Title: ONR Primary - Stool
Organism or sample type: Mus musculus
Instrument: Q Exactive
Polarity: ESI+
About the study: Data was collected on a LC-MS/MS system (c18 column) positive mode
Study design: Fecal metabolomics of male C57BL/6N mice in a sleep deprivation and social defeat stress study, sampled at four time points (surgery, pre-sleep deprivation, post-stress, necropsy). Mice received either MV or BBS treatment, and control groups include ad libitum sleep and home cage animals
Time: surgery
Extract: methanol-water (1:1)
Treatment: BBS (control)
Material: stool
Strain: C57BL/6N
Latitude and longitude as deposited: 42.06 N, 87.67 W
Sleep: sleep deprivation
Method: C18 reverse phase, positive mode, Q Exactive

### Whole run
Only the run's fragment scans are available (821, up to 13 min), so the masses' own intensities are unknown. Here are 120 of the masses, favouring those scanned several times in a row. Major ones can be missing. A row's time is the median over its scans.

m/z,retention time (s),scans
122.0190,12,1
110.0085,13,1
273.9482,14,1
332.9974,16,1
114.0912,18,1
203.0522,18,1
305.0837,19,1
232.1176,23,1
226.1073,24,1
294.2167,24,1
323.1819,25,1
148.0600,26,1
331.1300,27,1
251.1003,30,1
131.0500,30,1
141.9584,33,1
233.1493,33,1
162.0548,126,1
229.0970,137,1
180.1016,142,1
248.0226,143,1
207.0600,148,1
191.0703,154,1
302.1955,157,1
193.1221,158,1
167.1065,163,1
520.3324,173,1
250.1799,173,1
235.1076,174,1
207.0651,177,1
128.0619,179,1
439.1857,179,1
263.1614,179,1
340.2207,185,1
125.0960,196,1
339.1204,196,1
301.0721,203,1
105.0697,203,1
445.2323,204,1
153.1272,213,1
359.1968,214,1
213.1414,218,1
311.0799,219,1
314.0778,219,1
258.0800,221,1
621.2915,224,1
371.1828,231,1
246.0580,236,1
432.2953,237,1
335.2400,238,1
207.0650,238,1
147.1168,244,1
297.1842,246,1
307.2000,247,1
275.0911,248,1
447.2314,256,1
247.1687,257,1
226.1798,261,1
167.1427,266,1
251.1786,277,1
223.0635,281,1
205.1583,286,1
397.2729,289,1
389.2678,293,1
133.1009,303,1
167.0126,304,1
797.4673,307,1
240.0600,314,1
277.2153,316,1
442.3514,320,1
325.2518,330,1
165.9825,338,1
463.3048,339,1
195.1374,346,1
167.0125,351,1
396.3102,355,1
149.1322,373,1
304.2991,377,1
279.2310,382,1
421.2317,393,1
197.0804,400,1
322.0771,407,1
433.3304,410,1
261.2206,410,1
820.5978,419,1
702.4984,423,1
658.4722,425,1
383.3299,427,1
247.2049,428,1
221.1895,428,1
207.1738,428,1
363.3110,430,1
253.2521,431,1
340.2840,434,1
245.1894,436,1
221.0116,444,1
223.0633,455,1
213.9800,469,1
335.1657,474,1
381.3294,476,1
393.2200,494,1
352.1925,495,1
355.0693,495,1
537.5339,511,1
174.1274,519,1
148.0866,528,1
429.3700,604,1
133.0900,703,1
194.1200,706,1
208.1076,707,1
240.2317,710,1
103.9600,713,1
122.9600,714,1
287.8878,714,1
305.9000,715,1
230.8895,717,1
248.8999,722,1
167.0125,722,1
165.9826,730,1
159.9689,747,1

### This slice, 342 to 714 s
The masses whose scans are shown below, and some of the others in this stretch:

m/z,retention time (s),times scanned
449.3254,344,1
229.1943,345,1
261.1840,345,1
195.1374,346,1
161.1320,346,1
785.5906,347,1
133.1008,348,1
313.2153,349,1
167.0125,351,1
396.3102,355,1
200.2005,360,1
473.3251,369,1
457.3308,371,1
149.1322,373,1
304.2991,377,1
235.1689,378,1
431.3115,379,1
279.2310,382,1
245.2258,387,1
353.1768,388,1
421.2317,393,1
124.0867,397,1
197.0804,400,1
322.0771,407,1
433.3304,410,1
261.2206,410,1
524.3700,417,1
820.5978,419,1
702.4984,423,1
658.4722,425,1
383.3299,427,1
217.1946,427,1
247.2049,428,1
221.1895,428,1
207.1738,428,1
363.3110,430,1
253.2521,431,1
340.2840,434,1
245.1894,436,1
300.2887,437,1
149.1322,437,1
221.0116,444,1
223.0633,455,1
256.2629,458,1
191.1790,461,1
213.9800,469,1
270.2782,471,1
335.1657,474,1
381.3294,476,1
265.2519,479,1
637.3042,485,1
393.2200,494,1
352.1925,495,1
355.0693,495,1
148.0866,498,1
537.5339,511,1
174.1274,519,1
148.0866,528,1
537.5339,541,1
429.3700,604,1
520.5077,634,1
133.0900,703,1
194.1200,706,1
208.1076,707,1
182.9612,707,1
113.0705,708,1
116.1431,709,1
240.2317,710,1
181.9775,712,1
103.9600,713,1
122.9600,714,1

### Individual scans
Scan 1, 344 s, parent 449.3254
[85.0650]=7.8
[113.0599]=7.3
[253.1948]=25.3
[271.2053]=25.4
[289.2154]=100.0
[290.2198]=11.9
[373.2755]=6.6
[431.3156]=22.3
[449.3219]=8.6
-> Composition C27H45O5+; not identified further. Class: Steroids and steroid derivatives.
Peaks: 85.0650 C5H9O+ | 113.0599 C6H9O2+ | 271.2053 C19H27O+ | 289.2154 C19H29O2+ | 431.3156 C27H43O4+ (loss of H2O) | 449.3219 C27H45O5+ (precursor)

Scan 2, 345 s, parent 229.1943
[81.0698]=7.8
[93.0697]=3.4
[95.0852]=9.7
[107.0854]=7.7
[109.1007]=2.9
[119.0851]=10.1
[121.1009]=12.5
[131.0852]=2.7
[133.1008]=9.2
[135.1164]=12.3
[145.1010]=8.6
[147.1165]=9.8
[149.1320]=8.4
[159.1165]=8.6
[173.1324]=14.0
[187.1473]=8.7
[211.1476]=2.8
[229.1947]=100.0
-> Composition C17H25+; not identified further.
Peaks: 81.0698 C6H9+ | 93.0697 C7H9+ | 95.0852 C7H11+ | 107.0854 C8H11+ | 109.1007 C8H13+ | 119.0851 C9H11+ | 121.1009 C9H13+ | 131.0852 C10H11+ (loss of C7H14) | 133.1008 C10H13+ (loss of C7H12) | 135.1164 C10H15+ (loss of C7H10) | 145.1010 C11H13+ (loss of C6H12) | 147.1165 C11H15+ (loss of C6H10) | 149.1320 C11H17+ (loss of C6H8) | 159.1165 C12H15+ (loss of C5H10) | 173.1324 C13H17+ (loss of C4H8) | 187.1473 C14H19+ (loss of C3H6) | 229.1947 C17H25+ (precursor)

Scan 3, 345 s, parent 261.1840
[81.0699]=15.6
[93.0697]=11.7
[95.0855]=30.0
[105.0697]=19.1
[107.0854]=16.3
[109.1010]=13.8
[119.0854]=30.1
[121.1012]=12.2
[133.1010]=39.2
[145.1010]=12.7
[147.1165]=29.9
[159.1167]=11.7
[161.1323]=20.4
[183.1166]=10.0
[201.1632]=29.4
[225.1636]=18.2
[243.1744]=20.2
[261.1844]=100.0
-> Composition C17H25O2+; not identified further. Possibly formed in the source.
Peaks: 81.0699 C6H9+ | 93.0697 C7H9+ | 95.0855 C7H11+ | 105.0697 C8H9+ | 107.0854 C8H11+ | 109.1010 C8H13+ | 119.0854 C9H11+ | 121.1012 C9H13+ | 133.1010 C10H13+ | 145.1010 C11H13+ | 147.1165 C11H15+ | 159.1167 C12H15+ | 161.1323 C12H17+ | 183.1166 C14H15+ | 201.1632 C15H21+ (loss of C2H4O2) | 225.1636 C17H21+ (loss of 2 H2O) | 243.1744 C17H23O+ (loss of H2O) | 261.1844 C17H25O2+ (precursor)

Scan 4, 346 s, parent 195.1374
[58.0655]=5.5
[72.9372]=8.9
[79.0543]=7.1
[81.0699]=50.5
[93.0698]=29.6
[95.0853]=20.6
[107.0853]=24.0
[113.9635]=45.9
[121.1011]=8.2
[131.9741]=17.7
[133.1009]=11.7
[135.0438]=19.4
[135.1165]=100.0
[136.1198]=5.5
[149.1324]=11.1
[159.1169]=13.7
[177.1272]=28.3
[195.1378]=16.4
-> Ion C12H19O2+, likely [M+H]+ of C12H18O2; structure open. Class: Lactones.
Peaks: 79.0543 C6H7+ | 81.0699 C6H9+ | 93.0698 C7H9+ | 95.0853 C7H11+ | 107.0853 C8H11+ (loss of C4H8O2) | 121.1011 C9H13+ (loss of C3H6O2) | 133.1009 C10H13+ (loss of C2H6O2) | 135.1165 C10H15+ (loss of C2H4O2) | 149.1324 C11H17+ (loss of CH2O2) | 159.1169 C12H15+ (loss of 2 H2O) | 177.1272 C12H17O+ (loss of H2O) | 195.1378 C12H19O2+ (precursor)

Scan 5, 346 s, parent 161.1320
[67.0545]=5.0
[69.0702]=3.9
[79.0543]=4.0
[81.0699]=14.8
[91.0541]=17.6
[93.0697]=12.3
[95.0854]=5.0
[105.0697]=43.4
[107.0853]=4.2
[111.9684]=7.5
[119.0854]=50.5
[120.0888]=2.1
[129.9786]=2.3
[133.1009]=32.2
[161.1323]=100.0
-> Composition C12H17+; not identified further.
Peaks: 67.0545 C5H7+ (loss of C7H10) | 69.0702 C5H9+ (loss of C7H8) | 79.0543 C6H7+ (loss of C6H10) | 81.0699 C6H9+ (loss of C6H8) | 91.0541 C7H7+ (loss of C5H10) | 93.0697 C7H9+ (loss of C5H8) | 95.0854 C7H11+ (loss of C5H6) | 105.0697 C8H9+ (loss of C4H8) | 107.0853 C8H11+ (loss of C4H6) | 119.0854 C9H11+ (loss of C3H6) | 133.1009 C10H13+ (loss of C2H4) | 161.1323 C12H17+ (precursor)

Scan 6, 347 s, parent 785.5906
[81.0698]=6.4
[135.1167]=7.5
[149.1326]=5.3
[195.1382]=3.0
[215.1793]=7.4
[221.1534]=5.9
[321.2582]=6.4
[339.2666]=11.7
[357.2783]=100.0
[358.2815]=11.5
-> Composition C48H81O8+; not identified further. Class: Steroids and steroid derivatives.
Peaks: 81.0698 C6H9+ | 135.1167 C10H15+ | 149.1326 C11H17+ | 215.1793 C16H23+ | 221.1534 C14H21O2+ | 321.2582 C24H33+ | 339.2666 C24H35O+ | 357.2783 C24H37O2+

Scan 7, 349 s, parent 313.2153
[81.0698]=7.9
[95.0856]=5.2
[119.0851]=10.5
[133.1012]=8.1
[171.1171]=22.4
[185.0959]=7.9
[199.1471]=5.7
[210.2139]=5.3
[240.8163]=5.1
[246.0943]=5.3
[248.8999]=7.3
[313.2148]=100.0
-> Composition C21H29O2+; not identified further.
Peaks: 81.0698 C6H9+ | 95.0856 C7H11+ | 119.0851 C9H11+ | 133.1012 C10H13+ | 171.1171 C13H15+ | 185.0959 C13H13O+ | 199.1471 C15H19+ | 313.2148 C21H29O2+ (precursor)
Ranked candidates for C21H28O2 [M+H]+: C#CC1(O)CCC2C3CC=C4CC(O)C=CC4(C)C3CCC21C 0.16 | COC1=CC2=CCC3C(=CCC4(C)C(=O)C(C)CC34)C2(C)CC1 0.09 | CCC#CC12CCC(=O)C=C1C1(C)CCC(=O)C(C)(C)C1CC2 0.07 | CC(=O)OC1C=CC2(C)C(=C1)CCC1C2=CCC2(C)CCCC12 0.05 | CC12CCCC1C1C=CC3=C(CC(=O)O)CC=CC3(C)C1CC2 0.05 | none of these 0.58

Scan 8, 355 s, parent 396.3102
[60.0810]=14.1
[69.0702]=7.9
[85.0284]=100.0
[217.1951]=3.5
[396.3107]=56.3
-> Composition C23H42NO4+; not identified further. Class: Fatty Acyls.
Peaks: 60.0810 C3H10N+ | 69.0702 C5H9+ | 85.0284 C4H5O2+ | 396.3107 C23H42NO4+ (precursor)

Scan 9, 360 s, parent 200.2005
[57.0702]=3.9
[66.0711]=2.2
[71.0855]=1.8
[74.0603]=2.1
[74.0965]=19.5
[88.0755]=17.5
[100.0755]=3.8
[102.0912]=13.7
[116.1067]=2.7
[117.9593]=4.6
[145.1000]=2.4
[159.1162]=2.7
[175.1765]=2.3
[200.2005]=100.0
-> Ion C12H26NO+, likely [M+H]+ of C12H25NO; structure open. Class: Fatty Acyls.
Peaks: 57.0702 C4H9+ | 71.0855 C5H11+ | 74.0603 C3H8NO+ | 74.0965 C4H12N+ | 88.0755 C4H10NO+ | 100.0755 C5H10NO+ | 102.0912 C5H12NO+ (loss of C7H14) | 116.1067 C6H14NO+ (loss of C6H12) | 200.2005 C12H26NO+ (precursor)
Ranked candidates for C12H25NO [M+H]+: N,N-diethyloctanamide, CCCCCCCC(=O)N(CC)CC 0.09 | Dodecanamide, CCCCCCCCCCCC(N)=O 0.07 | none of these 0.84

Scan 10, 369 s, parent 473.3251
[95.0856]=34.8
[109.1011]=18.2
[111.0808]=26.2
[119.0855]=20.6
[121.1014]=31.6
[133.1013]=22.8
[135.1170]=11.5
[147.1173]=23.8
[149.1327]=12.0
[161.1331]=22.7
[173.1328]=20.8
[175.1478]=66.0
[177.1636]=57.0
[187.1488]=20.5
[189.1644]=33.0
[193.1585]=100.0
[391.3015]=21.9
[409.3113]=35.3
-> Ion C29H45O5+, likely [M+H]+ of C29H44O5; structure open. Class: Prenol lipids.
Peaks: 95.0856 C7H11+ | 109.1011 C8H13+ | 111.0808 C7H11O+ | 119.0855 C9H11+ | 121.1014 C9H13+ | 133.1013 C10H13+ | 135.1170 C10H15+ | 147.1173 C11H15+ | 149.1327 C11H17+ | 161.1331 C12H17+ | 173.1328 C13H17+ | 175.1478 C13H19+ | 177.1636 C13H21+ | 187.1488 C14H19+ | 189.1644 C14H21+ | 193.1585 C13H21O+ | 409.3113 C28H41O2+ (loss of CH2O2 + H2O)

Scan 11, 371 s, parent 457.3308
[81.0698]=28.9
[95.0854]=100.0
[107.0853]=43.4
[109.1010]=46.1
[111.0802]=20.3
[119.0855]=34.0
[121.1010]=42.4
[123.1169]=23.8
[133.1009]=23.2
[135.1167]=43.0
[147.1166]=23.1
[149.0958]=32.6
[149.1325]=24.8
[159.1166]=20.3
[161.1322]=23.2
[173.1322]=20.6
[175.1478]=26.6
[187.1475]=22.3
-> Composition C29H45O4+; not identified further.
Peaks: 81.0698 C6H9+ | 95.0854 C7H11+ | 107.0853 C8H11+ | 109.1010 C8H13+ | 111.0802 C7H11O+ | 119.0855 C9H11+ | 121.1010 C9H13+ | 123.1169 C9H15+ | 133.1009 C10H13+ | 135.1167 C10H15+ | 147.1166 C11H15+ | 149.0958 C10H13O+ | 149.1325 C11H17+ | 159.1166 C12H15+ | 161.1322 C12H17+ | 173.1322 C13H17+ | 175.1478 C13H19+ | 187.1475 C14H19+

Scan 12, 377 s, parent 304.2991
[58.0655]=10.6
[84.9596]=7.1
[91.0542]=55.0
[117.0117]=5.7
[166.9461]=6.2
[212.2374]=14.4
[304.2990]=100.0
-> [M]+ of C21H38N: Benzododecinium, CCCCCCCCCCCC[N+](C)(C)Cc1ccccc1, or an isomer much like it. Class: Benzene and substituted derivatives.
Peaks: 58.0655 C3H8N+ | 91.0542 C7H7+ | 212.2374 C14H30N+ (loss of C7H8) | 304.2990 C21H38N+ (precursor)

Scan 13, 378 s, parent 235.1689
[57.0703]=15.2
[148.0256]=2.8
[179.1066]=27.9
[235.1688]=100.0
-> Ion C15H23O2+, likely [M+H]+ of C15H22O2; structure open.
Peaks: 57.0703 C4H9+ | 179.1066 C11H15O2+ (loss of C4H8) | 235.1688 C15H23O2+ (precursor)
Ranked candidates for C15H22O2 [M+H]+: 3,5-Ditert-butyl-4-hydroxybenzaldehyde, CC(C)(C)c1cc(C=O)cc(C(C)(C)C)c1O 0.44 | 3,5-Di-tert-butylsalicylaldehyde, CC(C)(C)c1cc(C=O)c(O)c(C(C)(C)C)c1 0.13 | none of these 0.43

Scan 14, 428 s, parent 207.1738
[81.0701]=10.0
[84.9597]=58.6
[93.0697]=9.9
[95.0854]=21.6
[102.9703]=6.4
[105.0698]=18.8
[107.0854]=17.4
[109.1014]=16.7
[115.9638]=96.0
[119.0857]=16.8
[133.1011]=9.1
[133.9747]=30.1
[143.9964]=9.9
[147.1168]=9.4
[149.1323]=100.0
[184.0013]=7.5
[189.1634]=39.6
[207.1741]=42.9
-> Composition C14H23O+; not identified further.
Peaks: 81.0701 C6H9+ | 93.0697 C7H9+ | 95.0854 C7H11+ | 105.0698 C8H9+ | 107.0854 C8H11+ | 109.1014 C8H13+ (loss of C6H10O) | 119.0857 C9H11+ (loss of C5H12O) | 133.1011 C10H13+ (loss of C4H10O) | 147.1168 C11H15+ (loss of C3H8O) | 149.1323 C11H17+ (loss of C3H6O) | 189.1634 C14H21+ (loss of H2O) | 207.1741 C14H23O+ (precursor)

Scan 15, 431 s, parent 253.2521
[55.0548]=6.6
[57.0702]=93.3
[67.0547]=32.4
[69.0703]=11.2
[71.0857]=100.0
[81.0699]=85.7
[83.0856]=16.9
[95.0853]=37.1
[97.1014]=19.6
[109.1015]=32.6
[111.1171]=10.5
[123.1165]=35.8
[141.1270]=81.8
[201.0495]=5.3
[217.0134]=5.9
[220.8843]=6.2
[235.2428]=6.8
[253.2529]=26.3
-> Composition C17H33O+; not identified further. Class: Fatty Acyls.
Peaks: 55.0548 C4H7+ | 57.0702 C4H9+ | 67.0547 C5H7+ | 69.0703 C5H9+ | 71.0857 C5H11+ | 81.0699 C6H9+ | 83.0856 C6H11+ | 95.0853 C7H11+ | 97.1014 C7H13+ | 109.1015 C8H13+ | 111.1171 C8H15+ | 123.1165 C9H15+ | 141.1270 C9H17O+ | 235.2428 C17H31+ (loss of H2O) | 253.2529 C17H33O+ (precursor)

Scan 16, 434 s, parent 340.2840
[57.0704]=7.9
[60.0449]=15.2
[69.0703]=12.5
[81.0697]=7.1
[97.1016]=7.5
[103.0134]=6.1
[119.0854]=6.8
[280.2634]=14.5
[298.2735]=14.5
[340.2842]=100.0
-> Composition C20H38NO3+; not identified further.
Peaks: 57.0704 C4H9+ | 60.0449 C2H6NO+ | 69.0703 C5H9+ | 81.0697 C6H9+ | 97.1016 C7H13+ | 119.0854 C9H11+ | 280.2634 C18H34NO+ (loss of C2H4O2) | 298.2735 C18H36NO2+ (loss of C2H2O) | 340.2842 C20H38NO3+ (precursor)

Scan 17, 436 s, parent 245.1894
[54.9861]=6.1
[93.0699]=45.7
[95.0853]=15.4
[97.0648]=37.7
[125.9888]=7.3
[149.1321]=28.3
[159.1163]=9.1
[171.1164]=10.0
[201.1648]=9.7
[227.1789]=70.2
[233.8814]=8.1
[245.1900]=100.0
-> Composition C17H25O+; not identified further.
Peaks: 93.0699 C7H9+ | 95.0853 C7H11+ | 97.0648 C6H9O+ | 149.1321 C11H17+ (loss of C6H8O) | 159.1163 C12H15+ (loss of C5H10O) | 171.1164 C13H15+ (loss of C4H10O) | 227.1789 C17H23+ (loss of H2O) | 245.1900 C17H25O+ (precursor)

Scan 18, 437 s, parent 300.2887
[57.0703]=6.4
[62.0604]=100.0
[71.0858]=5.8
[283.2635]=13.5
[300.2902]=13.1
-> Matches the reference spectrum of Palmitoylethanolamide. Formula C18H37NO2, ion [M+H]+, structure CCCCCCCCCCCCCCCC(=O)NCCO. In shorthand, NAE 16:0. Branching and double-bond position are not determined by this spectrum. Compound class: Organic acids and derivatives > Carboximidic acids and derivatives.
Peaks: 57.0703 C4H9+ | 62.0604 C2H8NO+ | 71.0858 C5H11+ | 283.2635 C18H35O2+ (loss of NH3) | 300.2902 C18H38NO2+ (precursor)

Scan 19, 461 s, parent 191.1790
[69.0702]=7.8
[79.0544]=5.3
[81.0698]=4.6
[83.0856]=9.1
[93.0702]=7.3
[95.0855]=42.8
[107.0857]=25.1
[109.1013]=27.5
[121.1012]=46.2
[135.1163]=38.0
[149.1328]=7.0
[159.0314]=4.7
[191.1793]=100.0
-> Composition C14H23+; not identified further.
Peaks: 69.0702 C5H9+ | 79.0544 C6H7+ | 81.0698 C6H9+ | 83.0856 C6H11+ | 93.0702 C7H9+ (loss of C7H14) | 95.0855 C7H11+ (loss of C7H12) | 107.0857 C8H11+ (loss of C6H12) | 109.1013 C8H13+ (loss of C6H10) | 121.1012 C9H13+ (loss of C5H10) | 135.1163 C10H15+ (loss of C4H8) | 149.1328 C11H17+ (loss of C3H6) | 191.1793 C14H23+ (precursor)

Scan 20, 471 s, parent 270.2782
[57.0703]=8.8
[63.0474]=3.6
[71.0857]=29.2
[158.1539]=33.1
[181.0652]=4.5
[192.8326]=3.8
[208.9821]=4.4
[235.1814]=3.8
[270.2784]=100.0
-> Ion C17H36NO+, likely [M+H]+ of C17H35NO; structure open.
Peaks: 57.0703 C4H9+ | 71.0857 C5H11+ | 158.1539 C9H20NO+ | 270.2784 C17H36NO+ (precursor)
Ranked candidates for C17H35NO [M+H]+: N,N-bis(2-ethylhexyl)formamide, CCCCC(CC)CN(C=O)CC(CC)CCCC 0.28 | N,N-dioctylformamide, CCCCCCCCN(C=O)CCCCCCCC 0.06 | N-octylnonanamide, CCCCCCCCNC(=O)CCCCCCCC 0.04 | none of these 0.62

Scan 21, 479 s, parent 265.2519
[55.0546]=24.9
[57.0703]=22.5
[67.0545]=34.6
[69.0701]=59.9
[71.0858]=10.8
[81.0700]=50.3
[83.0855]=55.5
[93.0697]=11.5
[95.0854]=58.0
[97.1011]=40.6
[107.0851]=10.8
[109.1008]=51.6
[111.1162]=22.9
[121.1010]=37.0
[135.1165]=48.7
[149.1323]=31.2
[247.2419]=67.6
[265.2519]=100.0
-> C18H34O2, seen as [M+H-H2O]+: FA 18:1. (fatty acid).
Peaks: 55.0546 C4H7+ | 57.0703 C4H9+ | 67.0545 C5H7+ | 69.0701 C5H9+ | 71.0858 C5H11+ | 81.0700 C6H9+ | 83.0855 C6H11+ | 93.0697 C7H9+ | 95.0854 C7H11+ | 97.1011 C7H13+ | 107.0851 C8H11+ | 109.1008 C8H13+ | 111.1162 C8H15+ | 121.1010 C9H13+ | 135.1165 C10H15+ | 149.1323 C11H17+ | 247.2419 C18H31+ (loss of H2O) | 265.2519 C18H33O+ (precursor)

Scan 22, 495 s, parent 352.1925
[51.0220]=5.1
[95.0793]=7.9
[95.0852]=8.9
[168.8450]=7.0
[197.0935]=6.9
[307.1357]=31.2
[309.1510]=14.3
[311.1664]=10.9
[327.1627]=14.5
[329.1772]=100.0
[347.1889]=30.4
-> Neutral losses: C2H7N to 307.1357. Low-mass fragments fit 95.0852 C7H11+.

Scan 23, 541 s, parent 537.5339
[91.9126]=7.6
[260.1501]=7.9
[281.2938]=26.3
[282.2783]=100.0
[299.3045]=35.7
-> Ion C34H69N2O2+, likely [M+H]+ of C34H68N2O2; structure open. Class: Fatty Acyls.
Peaks: 281.2938 C18H37N2+ | 282.2783 C18H36NO+ | 299.3045 C18H39N2O+
Ranked candidates for C34H68N2O2 [M+H]+: N-[2-(hexadecanoylamino)ethyl]hexadecanamide, CCCCCCCCCCCCCCCC(=O)NCCNC(=O)CCCCCCCCCCCCCCC 0.56 | none of these 0.44

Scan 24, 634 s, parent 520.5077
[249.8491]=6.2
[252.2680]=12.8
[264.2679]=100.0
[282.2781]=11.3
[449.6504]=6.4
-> [M+H-H2O]+ of Cer 18:1;O2/16:0, C34H67NO3 (rule-based lipid annotation). Double-bond positions are not determined.
Peaks: 252.2680 C17H34N+ | 264.2679 C18H34N+ | 282.2781 C18H36NO+

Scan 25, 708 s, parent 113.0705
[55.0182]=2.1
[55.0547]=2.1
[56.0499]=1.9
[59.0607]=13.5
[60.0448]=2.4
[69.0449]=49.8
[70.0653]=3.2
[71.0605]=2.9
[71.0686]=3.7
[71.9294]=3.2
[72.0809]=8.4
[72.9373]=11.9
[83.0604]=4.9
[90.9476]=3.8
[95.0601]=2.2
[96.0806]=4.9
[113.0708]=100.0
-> Ion C5H9N2O+, likely [M+H]+ of C5H8N2O; structure open.
Peaks: 55.0182 C3H3O+ (loss of C2H6N2) | 55.0547 C4H7+ (loss of CH2N2O) | 59.0607 C2H7N2+ (loss of C3H2O) | 60.0448 C2H6NO+ (loss of C3H3N) | 69.0449 C3H5N2+ (loss of C2H4O) | 70.0653 C4H8N+ (loss of HNCO) | 71.0605 C3H7N2+ (loss of C2H2O) | 83.0604 C4H7N2+ (loss of CH2O) | 95.0601 C5H7N2+ (loss of H2O) | 113.0708 C5H9N2O+ (precursor)
Ranked candidates for C5H8N2O [M+H]+: OCCn1ccnc1 0.18 | none of these 0.82

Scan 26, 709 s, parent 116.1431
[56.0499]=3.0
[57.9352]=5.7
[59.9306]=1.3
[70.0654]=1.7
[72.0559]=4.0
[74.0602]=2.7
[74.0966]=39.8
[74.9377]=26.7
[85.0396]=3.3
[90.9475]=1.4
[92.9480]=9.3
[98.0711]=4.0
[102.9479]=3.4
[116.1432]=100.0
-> Ion C7H18N+, likely [M+H]+ of C7H17N; structure open.

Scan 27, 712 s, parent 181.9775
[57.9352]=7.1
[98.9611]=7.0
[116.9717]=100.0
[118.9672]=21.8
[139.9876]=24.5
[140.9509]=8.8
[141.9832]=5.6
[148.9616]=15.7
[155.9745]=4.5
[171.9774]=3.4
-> Likely inorganic or metal-containing ion.

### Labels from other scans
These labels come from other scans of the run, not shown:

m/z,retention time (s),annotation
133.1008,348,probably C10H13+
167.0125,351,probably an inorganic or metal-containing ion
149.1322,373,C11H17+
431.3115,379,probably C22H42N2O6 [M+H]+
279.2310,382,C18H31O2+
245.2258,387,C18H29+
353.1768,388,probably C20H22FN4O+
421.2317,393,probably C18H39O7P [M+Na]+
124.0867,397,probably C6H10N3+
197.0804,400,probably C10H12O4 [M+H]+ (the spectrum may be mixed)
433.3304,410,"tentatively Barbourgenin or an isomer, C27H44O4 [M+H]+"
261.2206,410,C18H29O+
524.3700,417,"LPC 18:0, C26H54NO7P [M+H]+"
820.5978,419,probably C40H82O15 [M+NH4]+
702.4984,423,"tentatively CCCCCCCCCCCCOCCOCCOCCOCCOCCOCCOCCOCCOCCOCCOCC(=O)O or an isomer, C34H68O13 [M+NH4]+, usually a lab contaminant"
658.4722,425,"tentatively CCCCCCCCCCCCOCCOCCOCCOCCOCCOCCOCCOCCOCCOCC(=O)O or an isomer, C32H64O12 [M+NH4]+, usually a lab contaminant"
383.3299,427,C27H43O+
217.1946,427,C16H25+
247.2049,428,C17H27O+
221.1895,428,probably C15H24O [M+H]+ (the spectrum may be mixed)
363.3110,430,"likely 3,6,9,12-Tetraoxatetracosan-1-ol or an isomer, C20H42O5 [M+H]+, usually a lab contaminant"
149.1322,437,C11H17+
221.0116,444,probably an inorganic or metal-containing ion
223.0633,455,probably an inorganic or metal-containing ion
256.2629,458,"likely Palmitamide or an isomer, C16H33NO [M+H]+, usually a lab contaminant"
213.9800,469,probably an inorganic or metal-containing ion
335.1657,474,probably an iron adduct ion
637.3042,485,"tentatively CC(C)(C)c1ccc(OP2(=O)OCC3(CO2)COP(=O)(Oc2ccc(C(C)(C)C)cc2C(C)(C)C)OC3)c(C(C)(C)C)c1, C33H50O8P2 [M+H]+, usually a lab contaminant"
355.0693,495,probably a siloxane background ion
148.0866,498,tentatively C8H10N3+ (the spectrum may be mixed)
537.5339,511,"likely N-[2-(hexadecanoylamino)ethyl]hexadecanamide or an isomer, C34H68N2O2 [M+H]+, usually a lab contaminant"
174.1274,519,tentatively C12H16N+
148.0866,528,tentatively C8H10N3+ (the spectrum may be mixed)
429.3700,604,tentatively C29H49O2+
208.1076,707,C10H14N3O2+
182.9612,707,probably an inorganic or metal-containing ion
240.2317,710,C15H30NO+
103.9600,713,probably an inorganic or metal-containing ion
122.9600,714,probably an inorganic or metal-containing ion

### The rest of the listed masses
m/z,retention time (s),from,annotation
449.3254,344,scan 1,C27H45O5+
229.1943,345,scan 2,C17H25+
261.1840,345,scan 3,C17H25O2+
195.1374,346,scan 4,probably C12H18O2 [M+H]+
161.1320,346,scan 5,C12H17+
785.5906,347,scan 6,C48H81O8+
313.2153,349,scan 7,C21H29O2+
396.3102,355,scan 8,C23H42NO4+
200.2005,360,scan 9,probably C12H25NO [M+H]+
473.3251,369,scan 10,probably C29H44O5 [M+H]+
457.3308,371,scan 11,C29H45O4+
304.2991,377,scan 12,"Benzododecinium or an isomer, C21H38N [M]+, usually a lab contaminant"
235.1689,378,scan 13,probably C15H22O2 [M+H]+
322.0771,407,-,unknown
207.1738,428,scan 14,C14H23O+
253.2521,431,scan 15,C17H33O+
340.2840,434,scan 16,C20H38NO3+
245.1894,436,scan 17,C17H25O+
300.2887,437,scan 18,"putatively Palmitoylethanolamide or an isomer, C18H37NO2 [M+H]+"
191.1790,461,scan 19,C14H23+
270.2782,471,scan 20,probably C17H35NO [M+H]+
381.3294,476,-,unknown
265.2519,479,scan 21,"putatively FA 18:1, C18H34O2 [M+H-H2O]+"
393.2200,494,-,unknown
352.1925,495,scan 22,unknown
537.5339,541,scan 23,probably C34H68N2O2 [M+H]+
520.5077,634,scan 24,"Cer 18:1;O2/16:0, C34H67NO3 [M+H-H2O]+"
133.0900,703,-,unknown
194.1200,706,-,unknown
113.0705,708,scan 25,probably C5H8N2O [M+H]+
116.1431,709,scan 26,probably C7H17N [M+H]+
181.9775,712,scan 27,probably an inorganic or metal-containing ion